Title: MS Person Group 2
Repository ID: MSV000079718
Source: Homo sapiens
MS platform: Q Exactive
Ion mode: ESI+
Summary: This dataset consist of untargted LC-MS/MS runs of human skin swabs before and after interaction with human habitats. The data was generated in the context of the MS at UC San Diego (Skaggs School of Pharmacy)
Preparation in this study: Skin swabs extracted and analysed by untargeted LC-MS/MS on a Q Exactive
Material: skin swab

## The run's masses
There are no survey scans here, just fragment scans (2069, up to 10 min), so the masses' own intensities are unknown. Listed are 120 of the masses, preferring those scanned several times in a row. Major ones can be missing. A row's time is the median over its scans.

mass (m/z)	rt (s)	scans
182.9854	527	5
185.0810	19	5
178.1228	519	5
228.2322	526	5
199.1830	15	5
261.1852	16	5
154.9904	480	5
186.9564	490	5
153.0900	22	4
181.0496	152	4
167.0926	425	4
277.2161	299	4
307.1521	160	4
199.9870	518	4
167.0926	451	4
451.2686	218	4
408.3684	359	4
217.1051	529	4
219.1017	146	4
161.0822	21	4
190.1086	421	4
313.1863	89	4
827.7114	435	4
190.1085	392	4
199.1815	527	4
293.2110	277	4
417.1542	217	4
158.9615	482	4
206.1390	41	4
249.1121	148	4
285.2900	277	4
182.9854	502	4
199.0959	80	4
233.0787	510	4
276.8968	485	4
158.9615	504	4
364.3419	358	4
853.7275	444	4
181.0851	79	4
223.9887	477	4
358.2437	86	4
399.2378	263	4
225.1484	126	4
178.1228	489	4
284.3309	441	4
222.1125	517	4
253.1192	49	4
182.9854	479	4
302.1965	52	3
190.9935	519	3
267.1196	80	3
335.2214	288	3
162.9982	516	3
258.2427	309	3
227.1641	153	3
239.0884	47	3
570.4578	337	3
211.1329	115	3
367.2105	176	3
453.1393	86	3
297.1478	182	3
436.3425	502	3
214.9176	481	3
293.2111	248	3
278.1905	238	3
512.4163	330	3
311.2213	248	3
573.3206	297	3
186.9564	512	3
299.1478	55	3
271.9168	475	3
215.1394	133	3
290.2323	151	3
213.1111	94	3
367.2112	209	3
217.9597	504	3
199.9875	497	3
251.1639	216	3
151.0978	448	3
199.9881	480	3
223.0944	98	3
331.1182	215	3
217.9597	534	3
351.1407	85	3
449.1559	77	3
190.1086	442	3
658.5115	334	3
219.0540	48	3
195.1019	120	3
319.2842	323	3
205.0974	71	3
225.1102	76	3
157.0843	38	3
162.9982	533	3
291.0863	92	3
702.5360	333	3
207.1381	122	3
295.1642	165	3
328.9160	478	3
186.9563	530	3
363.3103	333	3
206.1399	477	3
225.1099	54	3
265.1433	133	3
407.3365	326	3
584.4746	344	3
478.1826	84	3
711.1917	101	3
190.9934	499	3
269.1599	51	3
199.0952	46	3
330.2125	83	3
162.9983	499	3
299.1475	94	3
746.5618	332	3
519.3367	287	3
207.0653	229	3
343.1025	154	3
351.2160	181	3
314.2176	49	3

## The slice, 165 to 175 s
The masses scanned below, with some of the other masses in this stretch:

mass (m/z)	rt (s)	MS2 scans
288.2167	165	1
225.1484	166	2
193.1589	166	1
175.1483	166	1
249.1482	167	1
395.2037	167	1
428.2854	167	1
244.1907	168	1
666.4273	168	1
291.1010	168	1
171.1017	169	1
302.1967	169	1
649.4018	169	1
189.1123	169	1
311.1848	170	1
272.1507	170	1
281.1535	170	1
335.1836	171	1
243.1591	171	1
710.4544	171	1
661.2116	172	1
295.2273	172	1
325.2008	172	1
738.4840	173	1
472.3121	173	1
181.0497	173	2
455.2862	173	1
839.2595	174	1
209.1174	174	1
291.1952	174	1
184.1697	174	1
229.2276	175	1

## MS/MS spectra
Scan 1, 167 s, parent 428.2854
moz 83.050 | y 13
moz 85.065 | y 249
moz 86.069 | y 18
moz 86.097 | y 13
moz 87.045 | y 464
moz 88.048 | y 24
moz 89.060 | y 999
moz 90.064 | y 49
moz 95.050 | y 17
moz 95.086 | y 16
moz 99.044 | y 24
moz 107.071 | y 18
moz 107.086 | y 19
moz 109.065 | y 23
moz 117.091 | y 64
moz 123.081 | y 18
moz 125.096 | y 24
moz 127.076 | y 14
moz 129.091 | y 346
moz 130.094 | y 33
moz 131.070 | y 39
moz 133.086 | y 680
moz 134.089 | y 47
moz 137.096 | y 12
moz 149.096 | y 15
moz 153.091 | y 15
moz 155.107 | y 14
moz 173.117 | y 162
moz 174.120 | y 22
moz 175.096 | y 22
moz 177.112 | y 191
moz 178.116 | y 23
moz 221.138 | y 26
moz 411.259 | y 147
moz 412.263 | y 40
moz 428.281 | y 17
[M+NH4]+ of C19H38O9; best candidate, uncertain: C=CCOCCOCCOCCOCCOCCOCCOCCOCCO. Class: Organooxygen compounds.
Candidates for C19H38O9 [M+NH4]+, with the chance of each: 0.61 C=CCOCCOCCOCCOCCOCCOCCOCCOCCO; 0.05 C=C(C)OCCOCCOCCOCCOCCOCCOCCOCCO; 0.34 not listed
Annotated peaks: m/z 428.281 C19H42NO9+ precursor; m/z 411.259 C19H39O9+ (NH3 lost); m/z 177.112 C8H17O4+; m/z 173.117 C9H17O3+; m/z 133.086 C6H13O3+; m/z 129.091 C7H13O2+; m/z 117.091 C6H13O2+; m/z 89.060 C4H9O2+; m/z 87.045 C4H7O2+; m/z 85.065 C5H9O+

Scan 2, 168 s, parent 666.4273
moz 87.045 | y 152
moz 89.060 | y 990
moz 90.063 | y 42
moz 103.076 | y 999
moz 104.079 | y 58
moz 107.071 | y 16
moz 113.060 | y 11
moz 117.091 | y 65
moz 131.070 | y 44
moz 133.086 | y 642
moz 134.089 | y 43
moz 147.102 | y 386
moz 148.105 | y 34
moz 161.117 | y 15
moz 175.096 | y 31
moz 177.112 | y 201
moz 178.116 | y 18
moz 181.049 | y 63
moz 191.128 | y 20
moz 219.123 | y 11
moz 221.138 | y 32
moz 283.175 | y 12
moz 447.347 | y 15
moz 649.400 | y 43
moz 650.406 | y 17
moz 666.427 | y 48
[M+NH4]+ of C29H60O15, probably COCCOCCOCCOCCOCCOCCOCCOCCOCCOCCOCCOCCOCCOCCO.
Candidates for C29H60O15 [M+NH4]+, with the chance of each: 0.72 COCCOCCOCCOCCOCCOCCOCCOCCOCCOCCOCCOCCOCCOCCO; 0.28 not listed
Annotated peaks: m/z 666.427 C29H64NO15+ precursor; m/z 649.400 C29H61O15+ (NH3 lost); m/z 181.049 C9H9O4+; m/z 177.112 C8H17O4+; m/z 147.102 C7H15O3+ from *CCOCCOCCOC; m/z 133.086 C6H13O3+; m/z 131.070 C6H11O3+; m/z 117.091 C6H13O2+; m/z 103.076 C5H11O2+ from *CCOCCOC; m/z 89.060 C4H9O2+; m/z 87.045 C4H7O2+

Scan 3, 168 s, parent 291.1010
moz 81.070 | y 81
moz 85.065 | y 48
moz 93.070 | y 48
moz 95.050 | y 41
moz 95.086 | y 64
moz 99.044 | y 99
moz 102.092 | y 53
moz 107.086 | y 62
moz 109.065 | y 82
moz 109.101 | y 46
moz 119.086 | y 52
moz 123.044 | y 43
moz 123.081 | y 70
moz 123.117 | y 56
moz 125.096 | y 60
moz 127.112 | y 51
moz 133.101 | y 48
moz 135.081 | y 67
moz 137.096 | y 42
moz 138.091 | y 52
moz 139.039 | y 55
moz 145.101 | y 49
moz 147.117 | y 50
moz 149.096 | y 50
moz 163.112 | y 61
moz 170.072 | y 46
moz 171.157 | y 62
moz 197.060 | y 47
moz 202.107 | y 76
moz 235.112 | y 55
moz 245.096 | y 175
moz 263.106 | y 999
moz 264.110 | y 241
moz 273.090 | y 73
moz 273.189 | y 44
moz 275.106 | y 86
Neutral losses: CO to 263.106, CH2O2 to 245.096. Ranked ion formulas (unconfirmed): C11H19N2O5S+, score 0.51; C19H15O3+, score 0.49. The first would be C11H18N2O5S as [M+H]+. Assuming C11H19N2O5S+: assigned product ions: 273.090 C11H17N2O4S+, 263.106 C10H19N2O4S+, 245.096 C10H17N2O3S+, 235.112 C9H19N2O3S+, 202.107 C9H16NO4+, 197.060 C5H13N2O4S+, 149.096 C10H13O+, 147.117 C11H15+, 145.101 C11H13+, 139.039 C7H7O3+, 138.091 C8H12NO+, 137.096 C9H13O+, 135.081 C9H11O+, 133.101 C10H13+, 127.112 C8H15O+, 125.096 C8H13O+, 123.117 C9H15+, 123.081 C8H11O+, 123.044 C7H7O2+, 119.086 C9H11+, 109.101 C8H13+, 109.065 C7H9O+, 107.086 C8H11+, 102.092 C5H12NO+, 99.044 C5H7O2+, 95.086 C7H11+, 95.050 C6H7O+, 93.070 C7H9+, 85.065 C5H9O+, 81.070 C6H9+.

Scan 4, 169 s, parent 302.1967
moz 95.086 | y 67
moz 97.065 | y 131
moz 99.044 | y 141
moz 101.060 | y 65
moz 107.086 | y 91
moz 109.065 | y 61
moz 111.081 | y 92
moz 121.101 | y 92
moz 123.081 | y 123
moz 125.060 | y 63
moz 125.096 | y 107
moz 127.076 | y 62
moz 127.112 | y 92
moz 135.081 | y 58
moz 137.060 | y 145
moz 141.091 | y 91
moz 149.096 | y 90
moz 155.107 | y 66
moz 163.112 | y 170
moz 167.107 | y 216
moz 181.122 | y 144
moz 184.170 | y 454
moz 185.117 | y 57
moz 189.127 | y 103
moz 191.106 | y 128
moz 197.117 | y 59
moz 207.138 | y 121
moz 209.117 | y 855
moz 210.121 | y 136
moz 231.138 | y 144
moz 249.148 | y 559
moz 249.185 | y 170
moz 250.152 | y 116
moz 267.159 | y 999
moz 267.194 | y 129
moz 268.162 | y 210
The ion is C15H28NO5+.
Annotated peaks: m/z 267.159 C15H23O4+ (H2O + NH3 lost); m/z 249.148 C15H21O3+ (2 H2O + NH3 lost); m/z 231.138 C15H19O2+; m/z 209.117 C12H17O3+; m/z 207.138 C13H19O2+; m/z 197.117 C11H17O3+; m/z 191.106 C12H15O2+; m/z 189.127 C13H17O+; m/z 185.117 C10H17O3+; m/z 184.170 C11H22NO+; m/z 181.122 C11H17O2+; m/z 167.107 C10H15O2+; m/z 163.112 C11H15O+; m/z 155.107 C9H15O2+; m/z 149.096 C10H13O+; m/z 141.091 C8H13O2+; m/z 137.060 C8H9O2+; m/z 135.081 C9H11O+; m/z 127.112 C8H15O+; m/z 127.076 C7H11O2+; m/z 125.096 C8H13O+; m/z 125.060 C7H9O2+; m/z 123.081 C8H11O+; m/z 121.101 C9H13+; m/z 111.081 C7H11O+; m/z 109.065 C7H9O+; m/z 107.086 C8H11+; m/z 101.060 C5H9O2+; m/z 99.044 C5H7O2+; m/z 97.065 C6H9O+; m/z 95.086 C7H11+

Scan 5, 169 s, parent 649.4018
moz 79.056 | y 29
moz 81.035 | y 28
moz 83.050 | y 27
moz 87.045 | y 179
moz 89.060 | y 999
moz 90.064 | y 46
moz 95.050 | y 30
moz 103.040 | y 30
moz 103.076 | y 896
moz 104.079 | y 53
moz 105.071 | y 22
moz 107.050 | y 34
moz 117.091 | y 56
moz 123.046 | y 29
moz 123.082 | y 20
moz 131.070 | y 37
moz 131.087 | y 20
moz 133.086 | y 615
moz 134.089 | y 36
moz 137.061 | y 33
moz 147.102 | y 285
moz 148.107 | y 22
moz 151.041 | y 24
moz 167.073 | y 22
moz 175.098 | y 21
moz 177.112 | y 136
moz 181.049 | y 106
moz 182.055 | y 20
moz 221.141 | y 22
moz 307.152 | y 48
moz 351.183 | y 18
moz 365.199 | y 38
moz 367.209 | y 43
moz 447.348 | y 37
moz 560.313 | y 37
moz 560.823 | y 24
Comes out with scan 2, and the two masses fit one molecule, C29H60O15, as [M+NH4]+ there and [M+H]+ here. [M+H]+ of C29H60O15; best candidate, uncertain: COCCOCCOCCOCCOCCOCCOCCOCCOCCOCCOCCOCCOCCOCCO.
Candidates for C29H60O15 [M+H]+, with the chance of each: 0.68 COCCOCCOCCOCCOCCOCCOCCOCCOCCOCCOCCOCCOCCOCCO; 0.32 not listed
Annotated peaks: m/z 181.049 C9H9O4+; m/z 177.112 C8H17O4+; m/z 147.102 C7H15O3+; m/z 133.086 C6H13O3+; m/z 117.091 C6H13O2+; m/z 103.076 C5H11O2+; m/z 89.060 C4H9O2+; m/z 87.045 C4H7O2+

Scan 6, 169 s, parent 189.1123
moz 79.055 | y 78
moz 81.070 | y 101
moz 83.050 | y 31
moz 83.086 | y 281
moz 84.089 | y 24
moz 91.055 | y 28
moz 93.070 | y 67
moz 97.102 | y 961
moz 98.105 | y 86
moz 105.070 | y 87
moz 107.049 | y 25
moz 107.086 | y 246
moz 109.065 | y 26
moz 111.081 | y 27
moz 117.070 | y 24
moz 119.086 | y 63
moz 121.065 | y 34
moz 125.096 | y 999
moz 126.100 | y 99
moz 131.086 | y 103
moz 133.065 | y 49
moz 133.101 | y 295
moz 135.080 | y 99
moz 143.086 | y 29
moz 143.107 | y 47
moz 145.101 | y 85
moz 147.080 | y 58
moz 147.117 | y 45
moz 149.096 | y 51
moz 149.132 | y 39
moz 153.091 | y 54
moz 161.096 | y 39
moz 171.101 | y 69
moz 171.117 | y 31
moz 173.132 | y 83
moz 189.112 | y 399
Ion C9H17O4+, likely [M+H]+ of C9H16O4; structure open.
Candidates for C9H16O4 [M+H]+, with the chance of each: 0.49 Azelaic acid, O=C(O)CCCCCCCC(=O)O; 0.03 3-ethylheptanedioic acid, CCC(CCCC(=O)O)CC(=O)O; 0.03 3,4-dimethylheptanedioic acid, CC(CCC(=O)O)C(C)CC(=O)O; 0.45 not listed
Annotated peaks: m/z 189.112 C9H17O4+ precursor; m/z 171.101 C9H15O3+ (H2O lost); m/z 153.091 C9H13O2+ (2 H2O lost); m/z 143.107 C8H15O2+ (CH2O2 lost); m/z 135.080 C9H11O+ (3 H2O lost); m/z 125.096 C8H13O+ (CH2O2 + H2O lost); m/z 107.086 C8H11+; m/z 105.070 C8H9+; m/z 97.102 C7H13+ (C2H4O4 lost); m/z 93.070 C7H9+; m/z 83.086 C6H11+; m/z 81.070 C6H9+; m/z 79.055 C6H7+

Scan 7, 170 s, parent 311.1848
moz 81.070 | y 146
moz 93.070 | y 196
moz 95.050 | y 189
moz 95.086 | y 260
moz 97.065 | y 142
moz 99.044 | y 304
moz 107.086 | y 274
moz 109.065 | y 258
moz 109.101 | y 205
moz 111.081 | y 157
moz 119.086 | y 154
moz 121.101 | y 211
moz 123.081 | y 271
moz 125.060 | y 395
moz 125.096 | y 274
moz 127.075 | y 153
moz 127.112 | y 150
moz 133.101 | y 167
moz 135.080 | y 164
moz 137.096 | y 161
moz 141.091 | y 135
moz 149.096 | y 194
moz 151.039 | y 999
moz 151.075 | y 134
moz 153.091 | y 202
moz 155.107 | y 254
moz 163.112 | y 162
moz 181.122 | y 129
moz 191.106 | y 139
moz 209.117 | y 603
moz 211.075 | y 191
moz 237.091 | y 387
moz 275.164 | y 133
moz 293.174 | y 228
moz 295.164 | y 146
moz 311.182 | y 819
Neutral losses: H2O to 293.174, 2 H2O to 275.164. Ranked ion formulas (unconfirmed): C17H27O5+, score 0.90. Assuming C17H27O5+: peaks explained: 293.174 C17H25O4+, 275.164 C17H23O3+, 209.117 C12H17O3+, 191.106 C12H15O2+, 181.122 C11H17O2+, 163.112 C11H15O+, 155.107 C9H15O2+, 153.091 C9H13O2+, 151.075 C9H11O2+, 151.039 C8H7O3+, 149.096 C10H13O+, 141.091 C8H13O2+, 137.096 C9H13O+, 135.080 C9H11O+, 133.101 C10H13+, 127.112 C8H15O+, 127.075 C7H11O2+, 125.096 C8H13O+, 125.060 C7H9O2+, 123.081 C8H11O+, 121.101 C9H13+, 119.086 C9H11+, 111.081 C7H11O+, 109.101 C8H13+, 109.065 C7H9O+, 107.086 C8H11+, 99.044 C5H7O2+, 97.065 C6H9O+, 95.086 C7H11+, 95.050 C6H7O+, 93.070 C7H9+, 81.070 C6H9+. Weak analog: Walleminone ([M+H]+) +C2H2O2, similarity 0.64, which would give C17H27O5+.

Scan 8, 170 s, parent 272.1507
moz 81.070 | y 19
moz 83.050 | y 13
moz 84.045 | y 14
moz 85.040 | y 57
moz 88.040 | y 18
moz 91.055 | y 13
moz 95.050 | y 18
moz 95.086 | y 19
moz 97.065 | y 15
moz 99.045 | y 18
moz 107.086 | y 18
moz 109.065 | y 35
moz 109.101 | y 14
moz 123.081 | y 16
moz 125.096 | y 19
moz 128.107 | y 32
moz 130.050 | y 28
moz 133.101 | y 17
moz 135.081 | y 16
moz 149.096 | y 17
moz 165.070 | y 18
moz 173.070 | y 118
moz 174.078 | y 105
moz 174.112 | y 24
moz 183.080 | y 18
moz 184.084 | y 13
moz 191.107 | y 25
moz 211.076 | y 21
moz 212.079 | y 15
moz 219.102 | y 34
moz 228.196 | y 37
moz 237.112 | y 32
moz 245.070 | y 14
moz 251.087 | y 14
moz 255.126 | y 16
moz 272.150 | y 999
[M+H]+ of C14H17N5O; best candidate, uncertain: 1,N6-4-Oxo-(2E)-nonenal-adenine, CCCCCC(=O)Cc1cnc2c3[nH]cnc3ncn12. A better scan would help confirm this.
Candidates for C14H17N5O [M+H]+, with the chance of each: 0.63 1,N6-4-Oxo-(2E)-nonenal-adenine, CCCCCC(=O)Cc1cnc2c3[nH]cnc3ncn12; 0.37 not listed
Annotated peaks: m/z 272.150 C14H18N5O+ precursor; m/z 174.078 C8H8N5+ (C6H10O lost); m/z 173.070 C8H7N5+•; m/z 149.096 C10H13O+; m/z 135.081 C9H11O+; m/z 133.101 C10H13+; m/z 128.107 C7H14NO+; m/z 125.096 C8H13O+; m/z 123.081 C8H11O+; m/z 109.101 C8H13+; m/z 109.065 C7H9O+; m/z 107.086 C8H11+; m/z 97.065 C6H9O+; m/z 95.086 C7H11+; m/z 95.050 C6H7O+; m/z 91.055 C7H7+; m/z 85.040 C3H5N2O+; m/z 84.045 C4H6NO+; m/z 83.050 C5H7O+; m/z 81.070 C6H9+

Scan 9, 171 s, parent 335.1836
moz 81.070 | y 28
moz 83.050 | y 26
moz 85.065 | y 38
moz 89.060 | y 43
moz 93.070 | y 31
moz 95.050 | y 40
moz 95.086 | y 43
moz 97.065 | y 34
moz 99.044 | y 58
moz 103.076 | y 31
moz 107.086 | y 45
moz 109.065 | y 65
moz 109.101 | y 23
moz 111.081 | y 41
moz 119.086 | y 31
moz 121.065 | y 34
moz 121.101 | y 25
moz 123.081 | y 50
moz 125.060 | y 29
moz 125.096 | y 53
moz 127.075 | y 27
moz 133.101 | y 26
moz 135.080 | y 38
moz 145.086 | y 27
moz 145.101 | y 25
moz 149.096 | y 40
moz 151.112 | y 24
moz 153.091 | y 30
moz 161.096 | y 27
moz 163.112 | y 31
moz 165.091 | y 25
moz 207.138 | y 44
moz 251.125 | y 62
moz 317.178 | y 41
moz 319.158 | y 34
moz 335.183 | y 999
Best ion formula, uncertain: C17H28NaO5+. The call may need more than this one scan.
Annotated peaks: m/z 335.183 C17H28NaO5+ precursor; m/z 251.125 C12H20NaO4+ (C5H8O lost); m/z 207.138 C13H19O2+; m/z 165.091 C10H13O2+; m/z 163.112 C11H15O+; m/z 161.096 C11H13O+; m/z 153.091 C9H13O2+; m/z 151.112 C10H15O+; m/z 149.096 C10H13O+; m/z 145.101 C11H13+; m/z 145.086 C7H13O3+; m/z 135.080 C9H11O+; m/z 133.101 C10H13+; m/z 127.075 C7H11O2+; m/z 125.096 C8H13O+; m/z 125.060 C7H9O2+; m/z 123.081 C8H11O+; m/z 121.101 C9H13+; m/z 121.065 C8H9O+; m/z 119.086 C9H11+; m/z 111.081 C7H11O+; m/z 109.101 C8H13+; m/z 109.065 C7H9O+; m/z 107.086 C8H11+; m/z 103.076 C5H11O2+; m/z 99.044 C5H7O2+; m/z 97.065 C6H9O+; m/z 95.086 C7H11+; m/z 95.050 C6H7O+; m/z 93.070 C7H9+; m/z 85.065 C5H9O+; m/z 83.050 C5H7O+; m/z 81.070 C6H9+

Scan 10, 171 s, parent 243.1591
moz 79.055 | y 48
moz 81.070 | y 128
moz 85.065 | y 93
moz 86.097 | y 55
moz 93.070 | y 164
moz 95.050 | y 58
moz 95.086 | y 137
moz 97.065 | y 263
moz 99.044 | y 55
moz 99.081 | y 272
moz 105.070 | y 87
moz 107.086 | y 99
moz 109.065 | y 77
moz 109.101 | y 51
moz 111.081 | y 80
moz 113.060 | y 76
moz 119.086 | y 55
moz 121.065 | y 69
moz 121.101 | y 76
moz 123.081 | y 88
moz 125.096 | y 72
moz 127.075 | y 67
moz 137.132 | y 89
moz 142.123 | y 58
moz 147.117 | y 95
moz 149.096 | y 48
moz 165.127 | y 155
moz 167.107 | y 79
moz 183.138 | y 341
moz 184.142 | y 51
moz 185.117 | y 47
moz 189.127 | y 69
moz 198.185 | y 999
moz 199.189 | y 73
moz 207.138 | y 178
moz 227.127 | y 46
Ion C13H23O4+, likely [M+H]+ of C13H22O4; structure open.
Annotated peaks: m/z 207.138 C13H19O2+ (2 H2O lost); m/z 189.127 C13H17O+ (3 H2O lost); m/z 185.117 C10H17O3+ (C3H6O lost); m/z 183.138 C11H19O2+ (C2H4O2 lost); m/z 167.107 C10H15O2+ (C3H8O2 lost); m/z 165.127 C11H17O+ (C2H6O3 lost); m/z 149.096 C10H13O+; m/z 147.117 C11H15+; m/z 137.132 C10H17+; m/z 127.075 C7H11O2+; m/z 125.096 C8H13O+; m/z 123.081 C8H11O+; m/z 121.101 C9H13+; m/z 121.065 C8H9O+; m/z 119.086 C9H11+; m/z 113.060 C6H9O2+; m/z 111.081 C7H11O+; m/z 109.101 C8H13+; m/z 109.065 C7H9O+; m/z 107.086 C8H11+; m/z 105.070 C8H9+; m/z 99.081 C6H11O+; m/z 99.044 C5H7O2+; m/z 97.065 C6H9O+; m/z 95.086 C7H11+; m/z 95.050 C6H7O+; m/z 93.070 C7H9+; m/z 85.065 C5H9O+; m/z 81.070 C6H9+; m/z 79.055 C6H7+

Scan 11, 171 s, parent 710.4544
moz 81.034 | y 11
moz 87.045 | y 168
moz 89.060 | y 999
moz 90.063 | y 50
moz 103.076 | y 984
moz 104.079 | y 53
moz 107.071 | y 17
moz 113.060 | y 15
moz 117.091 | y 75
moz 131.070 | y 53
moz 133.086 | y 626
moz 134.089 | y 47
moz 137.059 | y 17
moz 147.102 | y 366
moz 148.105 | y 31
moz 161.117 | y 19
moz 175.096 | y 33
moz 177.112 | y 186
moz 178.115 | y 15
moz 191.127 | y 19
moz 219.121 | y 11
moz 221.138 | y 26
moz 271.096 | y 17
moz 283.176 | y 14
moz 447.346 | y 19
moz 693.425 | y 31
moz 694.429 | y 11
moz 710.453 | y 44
[M+NH4]+ of C31H64O16; best candidate, uncertain: COCCOCCOCCOCCOCCOCCOCCOCCOCCOCCOCCOCCOCCOCCOCCO.
Candidates for C31H64O16 [M+NH4]+, with the chance of each: 0.62 COCCOCCOCCOCCOCCOCCOCCOCCOCCOCCOCCOCCOCCOCCOCCO; 0.38 not listed
Annotated peaks: m/z 710.453 C31H68NO16+ precursor; m/z 177.112 C8H17O4+; m/z 147.102 C7H15O3+; m/z 133.086 C6H13O3+; m/z 131.070 C6H11O3+; m/z 117.091 C6H13O2+; m/z 103.076 C5H11O2+; m/z 89.060 C4H9O2+; m/z 87.045 C4H7O2+

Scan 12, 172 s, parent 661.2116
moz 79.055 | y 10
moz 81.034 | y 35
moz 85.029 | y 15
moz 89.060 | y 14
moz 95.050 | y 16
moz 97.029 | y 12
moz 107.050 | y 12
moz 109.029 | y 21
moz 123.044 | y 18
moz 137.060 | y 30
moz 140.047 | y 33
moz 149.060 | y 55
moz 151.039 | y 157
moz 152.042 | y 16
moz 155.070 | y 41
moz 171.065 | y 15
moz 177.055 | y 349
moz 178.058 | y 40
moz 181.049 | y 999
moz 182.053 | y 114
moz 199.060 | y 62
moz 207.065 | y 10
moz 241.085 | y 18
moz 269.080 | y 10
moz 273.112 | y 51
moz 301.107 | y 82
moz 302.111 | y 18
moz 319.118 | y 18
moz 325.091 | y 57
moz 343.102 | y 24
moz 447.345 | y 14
The ion is C32H37O15+.
Annotated peaks: m/z 325.091 C15H17O8+; m/z 301.107 C17H17O5+; m/z 273.112 C16H17O4+; m/z 199.060 C9H11O5+; m/z 181.049 C9H9O4+; m/z 177.055 C10H9O3+; m/z 155.070 C8H11O3+; m/z 151.039 C8H7O3+; m/z 149.060 C9H9O2+

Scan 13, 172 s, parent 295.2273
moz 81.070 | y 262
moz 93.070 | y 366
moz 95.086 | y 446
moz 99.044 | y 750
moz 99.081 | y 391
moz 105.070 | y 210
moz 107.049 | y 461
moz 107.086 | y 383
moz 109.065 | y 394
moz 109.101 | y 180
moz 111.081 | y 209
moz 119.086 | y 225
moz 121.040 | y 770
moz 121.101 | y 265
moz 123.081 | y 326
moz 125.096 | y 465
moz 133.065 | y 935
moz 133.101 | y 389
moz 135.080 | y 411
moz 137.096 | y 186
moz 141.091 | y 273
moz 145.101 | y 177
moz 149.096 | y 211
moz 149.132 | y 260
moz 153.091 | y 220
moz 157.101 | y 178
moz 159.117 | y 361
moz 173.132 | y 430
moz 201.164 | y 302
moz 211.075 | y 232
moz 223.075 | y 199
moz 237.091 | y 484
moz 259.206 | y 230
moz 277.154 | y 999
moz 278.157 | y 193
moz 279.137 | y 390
Ion C18H31O3+, likely [M+H]+ of C18H30O3; structure open.
Annotated peaks: m/z 259.206 C18H27O+ (2 H2O lost); m/z 201.164 C15H21+; m/z 159.117 C12H15+; m/z 157.101 C12H13+; m/z 153.091 C9H13O2+; m/z 149.132 C11H17+; m/z 149.096 C10H13O+; m/z 145.101 C11H13+; m/z 141.091 C8H13O2+; m/z 137.096 C9H13O+; m/z 135.080 C9H11O+; m/z 133.101 C10H13+; m/z 133.065 C9H9O+; m/z 125.096 C8H13O+; m/z 123.081 C8H11O+; m/z 121.101 C9H13+; m/z 119.086 C9H11+; m/z 111.081 C7H11O+; m/z 109.101 C8H13+; m/z 109.065 C7H9O+; m/z 107.086 C8H11+; m/z 107.049 C7H7O+; m/z 105.070 C8H9+; m/z 99.081 C6H11O+; m/z 99.044 C5H7O2+; m/z 95.086 C7H11+; m/z 93.070 C7H9+; m/z 81.070 C6H9+

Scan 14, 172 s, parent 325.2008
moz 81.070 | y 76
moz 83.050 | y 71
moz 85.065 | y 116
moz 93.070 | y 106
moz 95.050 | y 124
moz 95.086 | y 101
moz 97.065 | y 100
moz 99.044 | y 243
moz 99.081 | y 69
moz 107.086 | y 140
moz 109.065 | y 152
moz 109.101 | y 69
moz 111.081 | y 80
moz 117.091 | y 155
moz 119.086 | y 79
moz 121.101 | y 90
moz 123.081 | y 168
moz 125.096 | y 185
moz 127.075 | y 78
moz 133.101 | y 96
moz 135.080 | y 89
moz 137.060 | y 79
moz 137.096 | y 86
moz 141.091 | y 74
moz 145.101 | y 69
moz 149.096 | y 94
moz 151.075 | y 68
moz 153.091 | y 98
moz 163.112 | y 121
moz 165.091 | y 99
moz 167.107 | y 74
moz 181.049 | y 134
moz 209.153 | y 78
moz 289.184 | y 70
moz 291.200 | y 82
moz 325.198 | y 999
Ranked ion formulas (unconfirmed): C18H29O5+, score 0.87. Assuming C18H29O5+: assigned ions: 209.153 C13H21O2+, 181.049 C9H9O4+, 167.107 C10H15O2+, 165.091 C10H13O2+, 163.112 C11H15O+, 153.091 C9H13O2+, 151.075 C9H11O2+, 149.096 C10H13O+, 145.101 C11H13+, 141.091 C8H13O2+, 137.096 C9H13O+, 137.060 C8H9O2+, 135.080 C9H11O+, 133.101 C10H13+, 127.075 C7H11O2+, 125.096 C8H13O+, 123.081 C8H11O+, 121.101 C9H13+, 119.086 C9H11+, 117.091 C6H13O2+, 111.081 C7H11O+, 109.101 C8H13+, 109.065 C7H9O+, 107.086 C8H11+, 99.081 C6H11O+, 99.044 C5H7O2+, 97.065 C6H9O+, 95.086 C7H11+, 95.050 C6H7O+, 93.070 C7H9+, 85.065 C5H9O+, 83.050 C5H7O+, 81.070 C6H9+. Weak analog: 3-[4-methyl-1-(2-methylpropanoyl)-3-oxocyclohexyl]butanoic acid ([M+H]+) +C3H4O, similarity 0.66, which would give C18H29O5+.

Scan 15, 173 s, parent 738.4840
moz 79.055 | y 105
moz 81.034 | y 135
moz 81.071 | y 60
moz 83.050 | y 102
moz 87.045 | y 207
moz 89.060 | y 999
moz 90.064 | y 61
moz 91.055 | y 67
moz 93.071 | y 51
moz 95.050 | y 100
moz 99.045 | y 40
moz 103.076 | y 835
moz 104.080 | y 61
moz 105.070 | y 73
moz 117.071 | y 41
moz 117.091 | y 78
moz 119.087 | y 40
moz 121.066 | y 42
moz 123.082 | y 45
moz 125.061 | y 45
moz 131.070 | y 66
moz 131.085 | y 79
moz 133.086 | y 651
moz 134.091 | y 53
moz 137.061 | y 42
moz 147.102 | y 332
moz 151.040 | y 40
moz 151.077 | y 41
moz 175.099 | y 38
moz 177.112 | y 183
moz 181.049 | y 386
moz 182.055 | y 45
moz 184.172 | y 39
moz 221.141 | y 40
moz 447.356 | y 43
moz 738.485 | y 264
Low-mass fragments fit 147.102 C7H15O3+, 133.086 C6H13O3+, 131.085 C10H11+, 131.070 C6H11O3+, 117.091 C6H13O2+, 105.070 C8H9+, 103.076 C5H11O2+, 95.050 C6H7O+, 91.055 C7H7+, 89.060 C4H9O2+, 87.045 C4H7O2+, 83.050 C5H7O+, 81.034 C5H5O+, 79.055 C6H7+. Possible markers: 133.086 (polyethylene glycol unit), 89.060 (polyethylene glycol unit).

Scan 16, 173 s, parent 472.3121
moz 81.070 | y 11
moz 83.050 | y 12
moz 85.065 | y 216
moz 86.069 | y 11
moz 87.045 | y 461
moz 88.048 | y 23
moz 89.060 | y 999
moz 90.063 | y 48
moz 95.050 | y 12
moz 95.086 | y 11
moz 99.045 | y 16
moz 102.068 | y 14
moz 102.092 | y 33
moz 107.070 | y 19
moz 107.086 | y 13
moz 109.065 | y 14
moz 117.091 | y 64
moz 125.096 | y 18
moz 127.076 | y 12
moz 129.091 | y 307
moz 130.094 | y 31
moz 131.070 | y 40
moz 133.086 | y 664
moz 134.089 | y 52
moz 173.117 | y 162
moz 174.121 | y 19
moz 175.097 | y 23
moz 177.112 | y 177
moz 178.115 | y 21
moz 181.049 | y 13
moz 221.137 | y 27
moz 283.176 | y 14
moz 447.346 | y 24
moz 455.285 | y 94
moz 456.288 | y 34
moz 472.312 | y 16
Ion C21H46NO10+, likely [M+NH4]+ of C21H42O10; structure open. Class: Organooxygen compounds.
Candidates for C21H42O10 [M+NH4]+, with the chance of each: 0.46 C=CCOCCOCCOCCOCCOCCOCCOCCOCCOCCO; 0.54 not listed
Annotated peaks: m/z 472.312 C21H46NO10+ precursor; m/z 455.285 C21H43O10+ (NH3 lost); m/z 177.112 C8H17O4+; m/z 173.117 C9H17O3+; m/z 133.086 C6H13O3+; m/z 129.091 C7H13O2+; m/z 117.091 C6H13O2+; m/z 89.060 C4H9O2+; m/z 87.045 C4H7O2+; m/z 85.065 C5H9O+

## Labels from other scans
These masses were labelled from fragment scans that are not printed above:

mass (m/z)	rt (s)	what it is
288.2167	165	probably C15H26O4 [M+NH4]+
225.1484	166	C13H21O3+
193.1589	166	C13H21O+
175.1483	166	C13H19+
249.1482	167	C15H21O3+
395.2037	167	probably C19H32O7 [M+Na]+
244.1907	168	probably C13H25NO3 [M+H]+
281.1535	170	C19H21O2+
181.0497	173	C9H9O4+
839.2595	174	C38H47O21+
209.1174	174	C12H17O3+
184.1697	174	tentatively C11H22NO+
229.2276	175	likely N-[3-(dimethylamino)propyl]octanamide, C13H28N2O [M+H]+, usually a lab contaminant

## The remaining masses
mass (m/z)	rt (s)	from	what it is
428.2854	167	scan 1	tentatively C=CCOCCOCCOCCOCCOCCOCCOCCOCCO, C19H38O9 [M+NH4]+, usually a lab contaminant
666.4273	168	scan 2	likely COCCOCCOCCOCCOCCOCCOCCOCCOCCOCCOCCOCCOCCOCCO, C29H60O15 [M+NH4]+, usually a lab contaminant
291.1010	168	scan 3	unknown
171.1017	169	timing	probably [M+H-H2O]+ of the molecule that gives 189.1123 (C9H16O4)
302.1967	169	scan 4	C15H28NO5+
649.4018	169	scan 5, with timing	probably [M+H]+ of the molecule that gives 666.4273 (likely COCCOCCOCCOCCOCCOCCOCCOCCOCCOCCOCCOCCOCCOCCO), usually a lab contaminant
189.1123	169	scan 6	probably C9H16O4 [M+H]+
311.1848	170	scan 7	unknown
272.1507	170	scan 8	tentatively 1,N6-4-Oxo-(2E)-nonenal-adenine, C14H17N5O [M+H]+
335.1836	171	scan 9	tentatively C17H28NaO5+
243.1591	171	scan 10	probably C13H22O4 [M+H]+
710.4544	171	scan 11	tentatively COCCOCCOCCOCCOCCOCCOCCOCCOCCOCCOCCOCCOCCOCCOCCO, C31H64O16 [M+NH4]+, usually a lab contaminant
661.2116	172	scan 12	C32H37O15+
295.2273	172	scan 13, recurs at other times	probably C18H30O3 [M+H]+ (perhaps background, or a peak's tail)
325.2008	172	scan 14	unknown
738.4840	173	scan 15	unknown
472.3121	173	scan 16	probably C21H42O10 [M+NH4]+, in a PEG-type series, so probably a contaminant
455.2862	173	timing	probably [M+H]+ of the molecule that gives 472.3121 (C21H42O10), in a PEG-type series, so probably a contaminant
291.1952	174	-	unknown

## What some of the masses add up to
- At 168 s, 2 masses probably come from one molecule, likely COCCOCCOCCOCCOCCOCCOCCOCCOCCOCCOCCOCCOCCOCCO (C29H60O15), usually a lab contaminant: 666.4273 [M+NH4]+ and 649.4018 [M+H]+.
- At 169 s, 2 masses probably come from one molecule, C9H16O4: 189.1123 [M+H]+ and 171.1017 [M+H-H2O]+.
- At 173 s, 2 masses probably come from one molecule, C21H42O10, in a PEG-type series, so probably a contaminant: 472.3121 [M+NH4]+ and 455.2862 [M+H]+.